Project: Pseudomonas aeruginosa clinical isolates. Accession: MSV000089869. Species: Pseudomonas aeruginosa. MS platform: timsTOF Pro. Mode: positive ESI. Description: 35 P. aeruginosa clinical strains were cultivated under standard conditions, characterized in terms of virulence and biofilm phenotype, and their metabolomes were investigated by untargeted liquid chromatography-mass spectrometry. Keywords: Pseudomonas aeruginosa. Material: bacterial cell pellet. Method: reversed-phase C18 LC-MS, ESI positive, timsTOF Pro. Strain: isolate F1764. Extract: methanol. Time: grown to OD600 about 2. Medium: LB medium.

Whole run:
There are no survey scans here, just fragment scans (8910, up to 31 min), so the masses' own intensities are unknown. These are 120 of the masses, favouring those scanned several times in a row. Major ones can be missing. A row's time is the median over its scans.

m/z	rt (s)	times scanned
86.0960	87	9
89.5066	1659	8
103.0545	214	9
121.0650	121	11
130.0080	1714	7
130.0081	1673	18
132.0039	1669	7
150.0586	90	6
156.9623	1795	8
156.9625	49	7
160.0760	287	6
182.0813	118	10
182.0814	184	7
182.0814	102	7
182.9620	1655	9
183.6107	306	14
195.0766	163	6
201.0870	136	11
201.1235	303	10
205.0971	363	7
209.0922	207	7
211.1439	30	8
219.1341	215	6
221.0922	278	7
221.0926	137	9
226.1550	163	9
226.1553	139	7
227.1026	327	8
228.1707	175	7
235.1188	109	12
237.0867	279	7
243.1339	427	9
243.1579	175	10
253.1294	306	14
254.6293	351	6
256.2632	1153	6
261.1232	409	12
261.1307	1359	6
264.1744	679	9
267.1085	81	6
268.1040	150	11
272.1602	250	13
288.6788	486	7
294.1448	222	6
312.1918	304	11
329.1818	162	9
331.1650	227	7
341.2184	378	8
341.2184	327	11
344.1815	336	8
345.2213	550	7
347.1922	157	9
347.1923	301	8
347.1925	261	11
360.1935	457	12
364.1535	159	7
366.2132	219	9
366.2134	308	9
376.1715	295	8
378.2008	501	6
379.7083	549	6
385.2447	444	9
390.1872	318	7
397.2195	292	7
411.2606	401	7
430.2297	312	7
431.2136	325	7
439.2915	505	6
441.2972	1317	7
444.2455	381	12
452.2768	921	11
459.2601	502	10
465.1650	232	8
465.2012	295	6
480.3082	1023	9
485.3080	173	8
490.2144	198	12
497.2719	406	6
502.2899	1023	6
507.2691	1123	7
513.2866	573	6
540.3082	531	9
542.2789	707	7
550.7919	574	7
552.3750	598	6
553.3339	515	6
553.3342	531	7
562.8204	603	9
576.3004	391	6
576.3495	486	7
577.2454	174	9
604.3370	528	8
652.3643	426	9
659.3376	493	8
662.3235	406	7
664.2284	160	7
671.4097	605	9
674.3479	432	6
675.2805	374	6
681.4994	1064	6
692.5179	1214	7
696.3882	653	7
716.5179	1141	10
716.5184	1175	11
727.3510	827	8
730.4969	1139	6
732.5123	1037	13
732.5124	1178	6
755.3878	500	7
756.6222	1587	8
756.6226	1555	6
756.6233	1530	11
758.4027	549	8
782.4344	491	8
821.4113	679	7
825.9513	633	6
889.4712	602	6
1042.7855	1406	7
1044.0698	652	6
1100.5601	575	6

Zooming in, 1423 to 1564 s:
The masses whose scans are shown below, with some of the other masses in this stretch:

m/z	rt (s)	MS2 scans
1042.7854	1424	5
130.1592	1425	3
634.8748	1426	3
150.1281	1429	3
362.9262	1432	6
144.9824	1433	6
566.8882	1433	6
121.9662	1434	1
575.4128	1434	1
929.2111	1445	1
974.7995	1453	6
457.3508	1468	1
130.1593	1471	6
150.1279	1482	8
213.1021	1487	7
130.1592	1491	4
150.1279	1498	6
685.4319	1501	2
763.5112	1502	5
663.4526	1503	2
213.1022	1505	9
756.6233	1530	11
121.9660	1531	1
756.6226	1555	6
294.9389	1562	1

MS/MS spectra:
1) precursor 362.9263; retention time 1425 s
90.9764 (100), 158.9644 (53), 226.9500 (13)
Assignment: Likely salt cluster ion.

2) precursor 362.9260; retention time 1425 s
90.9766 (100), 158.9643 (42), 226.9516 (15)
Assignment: Likely salt cluster ion.

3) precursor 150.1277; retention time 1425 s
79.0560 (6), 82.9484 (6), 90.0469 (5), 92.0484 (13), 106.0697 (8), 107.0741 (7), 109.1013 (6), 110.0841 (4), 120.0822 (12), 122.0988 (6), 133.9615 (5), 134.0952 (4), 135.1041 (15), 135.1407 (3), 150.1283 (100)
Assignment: The ion is C10H16N+.

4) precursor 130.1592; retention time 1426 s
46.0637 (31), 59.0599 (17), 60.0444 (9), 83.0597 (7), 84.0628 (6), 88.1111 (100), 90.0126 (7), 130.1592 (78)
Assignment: The ion is C8H20N+. Class: Organonitrogen compounds. This scan alone may not settle the call.
Fragment ions:
88.1111 C5H14N+ (C3H6 lost)
130.1592 C8H20N+ (precursor)

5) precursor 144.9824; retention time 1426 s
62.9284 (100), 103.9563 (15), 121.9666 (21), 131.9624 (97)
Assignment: Likely inorganic or metal-containing ion.

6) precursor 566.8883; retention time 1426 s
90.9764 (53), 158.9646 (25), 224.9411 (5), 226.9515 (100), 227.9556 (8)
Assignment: Likely salt cluster ion.

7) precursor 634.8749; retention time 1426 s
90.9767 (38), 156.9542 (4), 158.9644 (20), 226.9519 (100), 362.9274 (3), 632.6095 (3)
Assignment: Likely salt cluster ion.

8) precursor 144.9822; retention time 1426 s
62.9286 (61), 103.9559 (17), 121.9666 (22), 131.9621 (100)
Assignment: Likely inorganic or metal-containing ion.

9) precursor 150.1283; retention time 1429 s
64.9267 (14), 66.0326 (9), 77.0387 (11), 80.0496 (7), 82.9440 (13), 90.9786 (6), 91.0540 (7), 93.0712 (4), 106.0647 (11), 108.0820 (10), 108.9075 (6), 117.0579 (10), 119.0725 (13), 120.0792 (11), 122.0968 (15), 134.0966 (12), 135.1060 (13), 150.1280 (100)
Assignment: Tentative composition C10H16N+.

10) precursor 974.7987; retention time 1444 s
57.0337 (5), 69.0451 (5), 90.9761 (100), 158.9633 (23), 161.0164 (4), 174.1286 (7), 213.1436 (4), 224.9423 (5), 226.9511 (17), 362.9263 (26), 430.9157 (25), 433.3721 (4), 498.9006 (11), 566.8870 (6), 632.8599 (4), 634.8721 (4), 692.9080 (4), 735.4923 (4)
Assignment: By mass alone: 174.1286 C12H16N+, 57.0337 C3H5O+.

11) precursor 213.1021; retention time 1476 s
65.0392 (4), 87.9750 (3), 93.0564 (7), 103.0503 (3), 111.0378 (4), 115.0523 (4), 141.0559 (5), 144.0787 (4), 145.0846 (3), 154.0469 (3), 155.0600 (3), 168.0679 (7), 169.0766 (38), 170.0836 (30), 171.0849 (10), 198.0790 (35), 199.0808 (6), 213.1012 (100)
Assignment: Level 3: C13H12N2O | [M+H]+ | Harmine or isomer | COc1ccc2c(c1)[nH]c1c(C)nccc12. (Alkaloids and derivatives / Harmala alkaloids).
Fragment ions:
93.0564 C6H7N+•
155.0600 C10H7N2+ (C3H6O lost)
168.0679 C11H8N2+•
169.0766 C11H9N2+ (C2H4O lost)
170.0836 C11H10N2+•
198.0790 C12H10N2O+•
213.1012 C13H13N2O+ (precursor)

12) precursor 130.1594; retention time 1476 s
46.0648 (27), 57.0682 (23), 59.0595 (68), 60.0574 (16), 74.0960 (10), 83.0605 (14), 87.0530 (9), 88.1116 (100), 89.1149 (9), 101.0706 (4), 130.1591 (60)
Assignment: The ion is C8H20N+. Class: Organonitrogen compounds.
Fragment ions:
46.0648 C2H8N+ (C6H12 lost)
74.0960 C4H12N+ (C4H8 lost)
88.1116 C5H14N+ (C3H6 lost)
130.1591 C8H20N+ (precursor)

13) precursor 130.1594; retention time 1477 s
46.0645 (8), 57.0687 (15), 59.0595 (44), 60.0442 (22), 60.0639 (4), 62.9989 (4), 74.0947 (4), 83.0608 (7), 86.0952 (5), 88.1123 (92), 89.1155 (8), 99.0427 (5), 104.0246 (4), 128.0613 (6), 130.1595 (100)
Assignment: The ion is C8H20N+. Class: Organonitrogen compounds.
Fragment ions:
46.0645 C2H8N+ (C6H12 lost)
88.1123 C5H14N+ (C3H6 lost)
130.1595 C8H20N+ (precursor)

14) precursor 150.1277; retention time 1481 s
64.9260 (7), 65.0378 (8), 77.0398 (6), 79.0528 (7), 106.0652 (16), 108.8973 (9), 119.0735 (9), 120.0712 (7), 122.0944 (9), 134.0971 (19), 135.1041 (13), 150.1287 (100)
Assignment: The ion is C10H16N+.
Fragment ions:
65.0378 C5H5+ (C5H11N lost)
106.0652 C7H8N+ (C3H8 lost)
134.0971 C9H12N+ (CH4 lost)
135.1041 C9H13N+•
150.1287 C10H16N+ (precursor)

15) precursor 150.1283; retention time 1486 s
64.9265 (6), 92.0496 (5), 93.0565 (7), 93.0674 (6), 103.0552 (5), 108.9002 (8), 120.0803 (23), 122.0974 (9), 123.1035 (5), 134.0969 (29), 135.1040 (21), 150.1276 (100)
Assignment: The ion is C10H16N+.
Fragment ions:
92.0496 C6H6N+ (C4H10 lost)
93.0565 C6H7N+•
120.0803 C8H10N+ (C2H6 lost)
122.0974 C8H12N+ (C2H4 lost)
134.0969 C9H12N+ (CH4 lost)
135.1040 C9H13N+•
150.1276 C10H16N+ (precursor)

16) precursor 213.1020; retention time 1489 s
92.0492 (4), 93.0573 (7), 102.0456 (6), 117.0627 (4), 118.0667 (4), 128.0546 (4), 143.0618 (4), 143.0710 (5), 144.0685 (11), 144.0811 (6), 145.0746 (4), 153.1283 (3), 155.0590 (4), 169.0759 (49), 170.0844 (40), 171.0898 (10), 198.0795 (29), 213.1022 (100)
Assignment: Tentative: Harmine (C13H12N2O, [M+H]+), COc1ccc2c(c1)[nH]c1c(C)nccc12, or a close isomer. Class: Alkaloids and derivatives / Harmala alkaloids.
Fragment ions:
93.0573 C6H7N+•
144.0811 C10H10N+ (C3H3NO lost)
169.0759 C11H9N2+ (C2H4O lost)
170.0844 C11H10N2+•
198.0795 C12H10N2O+•
213.1022 C13H13N2O+ (precursor)

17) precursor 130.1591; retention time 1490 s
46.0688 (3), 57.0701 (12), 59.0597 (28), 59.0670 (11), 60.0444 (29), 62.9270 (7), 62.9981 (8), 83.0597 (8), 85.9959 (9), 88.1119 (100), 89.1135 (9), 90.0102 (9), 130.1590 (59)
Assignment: The ion is C8H20N+. Class: Organonitrogen compounds.
Fragment ions:
57.0701 C4H9+ (C4H11N lost)
88.1119 C5H14N+ (C3H6 lost)
130.1590 C8H20N+ (precursor)

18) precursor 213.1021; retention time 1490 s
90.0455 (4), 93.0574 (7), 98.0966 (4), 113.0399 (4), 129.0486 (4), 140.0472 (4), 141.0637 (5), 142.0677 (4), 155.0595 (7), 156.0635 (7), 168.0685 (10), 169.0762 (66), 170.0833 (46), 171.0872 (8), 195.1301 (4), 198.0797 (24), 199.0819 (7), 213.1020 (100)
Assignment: [M+H]+ of C13H12N2O. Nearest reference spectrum Harmine, COc1ccc2c(c1)[nH]c1c(C)nccc12; the fit is partial, so an isomer is as likely. Belongs to Alkaloids and derivatives / Harmala alkaloids.
Fragment ions:
155.0595 C10H7N2+ (C3H6O lost)
168.0685 C11H8N2+•
169.0762 C11H9N2+ (C2H4O lost)
170.0833 C11H10N2+•
198.0797 C12H10N2O+•
213.1020 C13H13N2O+ (precursor)

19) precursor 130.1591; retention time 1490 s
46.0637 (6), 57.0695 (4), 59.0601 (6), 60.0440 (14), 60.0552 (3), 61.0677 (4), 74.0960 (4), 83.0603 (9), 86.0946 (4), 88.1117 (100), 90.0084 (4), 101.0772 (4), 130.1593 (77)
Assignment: The ion is C8H20N+. Class: Organonitrogen compounds.
Fragment ions:
74.0960 C4H12N+ (C4H8 lost)
88.1117 C5H14N+ (C3H6 lost)
130.1593 C8H20N+ (precursor)

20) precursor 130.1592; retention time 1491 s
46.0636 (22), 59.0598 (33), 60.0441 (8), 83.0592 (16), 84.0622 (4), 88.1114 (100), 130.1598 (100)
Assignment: The ion is C8H20N+. Class: Organonitrogen compounds.
Fragment ions:
88.1114 C5H14N+ (C3H6 lost)
130.1598 C8H20N+ (precursor)

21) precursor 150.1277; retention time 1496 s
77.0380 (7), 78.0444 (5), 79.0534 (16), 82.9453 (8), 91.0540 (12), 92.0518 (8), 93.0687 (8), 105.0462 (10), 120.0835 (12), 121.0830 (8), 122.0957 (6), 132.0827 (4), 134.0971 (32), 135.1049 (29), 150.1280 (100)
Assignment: The ion is C10H16N+.
Fragment ions:
77.0380 C6H5+ (C4H11N lost)
79.0534 C6H7+ (C4H9N lost)
91.0540 C7H7+ (C3H9N lost)
122.0957 C8H12N+ (C2H4 lost)
134.0971 C9H12N+ (CH4 lost)
135.1049 C9H13N+•
150.1280 C10H16N+ (precursor)

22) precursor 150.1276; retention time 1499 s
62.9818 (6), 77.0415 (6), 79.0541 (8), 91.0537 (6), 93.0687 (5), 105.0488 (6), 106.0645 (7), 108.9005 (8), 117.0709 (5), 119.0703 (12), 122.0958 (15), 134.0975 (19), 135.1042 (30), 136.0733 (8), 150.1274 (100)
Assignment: The ion is C10H16N+.
Fragment ions:
79.0541 C6H7+ (C4H9N lost)
91.0537 C7H7+ (C3H9N lost)
106.0645 C7H8N+ (C3H8 lost)
122.0958 C8H12N+ (C2H4 lost)
134.0975 C9H12N+ (CH4 lost)
135.1042 C9H13N+•
150.1274 C10H16N+ (precursor)

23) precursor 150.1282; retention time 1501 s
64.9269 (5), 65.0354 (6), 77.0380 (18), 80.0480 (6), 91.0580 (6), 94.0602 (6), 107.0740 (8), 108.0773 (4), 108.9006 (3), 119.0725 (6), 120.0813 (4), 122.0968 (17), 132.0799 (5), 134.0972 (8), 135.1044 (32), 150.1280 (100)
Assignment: The ion is C10H16N+.
Fragment ions:
77.0380 C6H5+ (C4H11N lost)
120.0813 C8H10N+ (C2H6 lost)
122.0968 C8H12N+ (C2H4 lost)
134.0972 C9H12N+ (CH4 lost)
135.1044 C9H13N+•
150.1280 C10H16N+ (precursor)

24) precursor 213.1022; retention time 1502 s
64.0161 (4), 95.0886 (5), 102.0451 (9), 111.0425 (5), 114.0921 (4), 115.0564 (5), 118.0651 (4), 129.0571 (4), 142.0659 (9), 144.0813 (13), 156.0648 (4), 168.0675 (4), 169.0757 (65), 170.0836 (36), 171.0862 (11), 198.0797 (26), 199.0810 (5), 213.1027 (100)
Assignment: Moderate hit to Harmine, COc1ccc2c(c1)[nH]c1c(C)nccc12; C13H12N2O as [M+H]+. The formula is firmer than the structure. Belongs to Alkaloids and derivatives / Harmala alkaloids.
Fragment ions:
118.0651 C8H8N+ (C5H5NO lost)
142.0659 C10H8N+ (C3H5NO lost)
144.0813 C10H10N+ (C3H3NO lost)
169.0757 C11H9N2+ (C2H4O lost)
170.0836 C11H10N2+•
198.0797 C12H10N2O+•
213.1027 C13H13N2O+ (precursor)

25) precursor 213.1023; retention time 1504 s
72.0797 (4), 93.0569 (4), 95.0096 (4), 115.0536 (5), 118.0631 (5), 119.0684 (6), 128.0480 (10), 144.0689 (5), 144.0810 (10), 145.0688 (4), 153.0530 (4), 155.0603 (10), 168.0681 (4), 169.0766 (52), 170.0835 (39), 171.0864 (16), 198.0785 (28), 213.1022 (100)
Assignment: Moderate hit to Harmine, COc1ccc2c(c1)[nH]c1c(C)nccc12; C13H12N2O as [M+H]+. The formula is firmer than the structure. Class: Alkaloids and derivatives > Harmala alkaloids.
Fragment ions:
115.0536 C9H7+ (C4H6N2O lost)
144.0810 C10H10N+ (C3H3NO lost)
155.0603 C10H7N2+ (C3H6O lost)
169.0766 C11H9N2+ (C2H4O lost)
170.0835 C11H10N2+•
198.0785 C12H10N2O+•
213.1022 C13H13N2O+ (precursor)

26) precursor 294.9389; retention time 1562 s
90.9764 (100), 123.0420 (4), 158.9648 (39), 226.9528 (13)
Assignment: Likely salt cluster ion.

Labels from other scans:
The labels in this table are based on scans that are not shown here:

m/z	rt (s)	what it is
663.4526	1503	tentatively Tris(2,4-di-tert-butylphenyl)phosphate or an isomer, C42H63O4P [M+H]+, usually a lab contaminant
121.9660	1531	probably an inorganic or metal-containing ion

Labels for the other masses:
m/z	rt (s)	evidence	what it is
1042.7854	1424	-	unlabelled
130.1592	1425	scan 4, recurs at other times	probably C8H20N+ (perhaps background, or a peak's tail)
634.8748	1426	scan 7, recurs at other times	probably a salt cluster ion (perhaps background, or a peak's tail)
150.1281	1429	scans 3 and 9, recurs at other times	probably C10H16N+ (perhaps background, or a peak's tail)
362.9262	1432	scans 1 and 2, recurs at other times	probably a salt cluster ion (perhaps background, or a peak's tail)
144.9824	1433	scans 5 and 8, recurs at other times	probably an inorganic or metal-containing ion (perhaps background, or a peak's tail)
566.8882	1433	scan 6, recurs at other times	probably a salt cluster ion (perhaps background, or a peak's tail)
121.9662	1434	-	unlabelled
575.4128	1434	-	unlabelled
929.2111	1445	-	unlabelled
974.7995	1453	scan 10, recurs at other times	unlabelled (perhaps background, or a peak's tail)
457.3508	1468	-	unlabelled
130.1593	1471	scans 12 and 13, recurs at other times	C8H20N+ (perhaps background, or a peak's tail)
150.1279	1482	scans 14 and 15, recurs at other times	C10H16N+ (perhaps background, or a peak's tail)
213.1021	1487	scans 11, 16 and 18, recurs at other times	tentatively Harmine or an isomer, C13H12N2O [M+H]+ (perhaps background, or a peak's tail)
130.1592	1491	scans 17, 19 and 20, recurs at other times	C8H20N+ (perhaps background, or a peak's tail)
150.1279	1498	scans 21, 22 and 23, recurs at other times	C10H16N+ (perhaps background, or a peak's tail)
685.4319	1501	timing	probably [M+Na]+ of the molecule that gives 663.4526 (tentatively Tris(2,4-di-tert-butylphenyl)phosphate or an isomer), usually a lab contaminant
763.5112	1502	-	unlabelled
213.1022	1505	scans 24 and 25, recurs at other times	tentatively Harmine or an isomer, C13H12N2O [M+H]+ (perhaps background, or a peak's tail)
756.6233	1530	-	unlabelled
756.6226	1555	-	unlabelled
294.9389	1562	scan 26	probably a salt cluster ion

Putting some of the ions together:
- At 1503 s, 2 masses probably come from one molecule, tentatively Tris(2,4-di-tert-butylphenyl)phosphate or an isomer (C42H63O4P), usually a lab contaminant: 663.4526 [M+H]+ and 685.4319 [M+Na]+.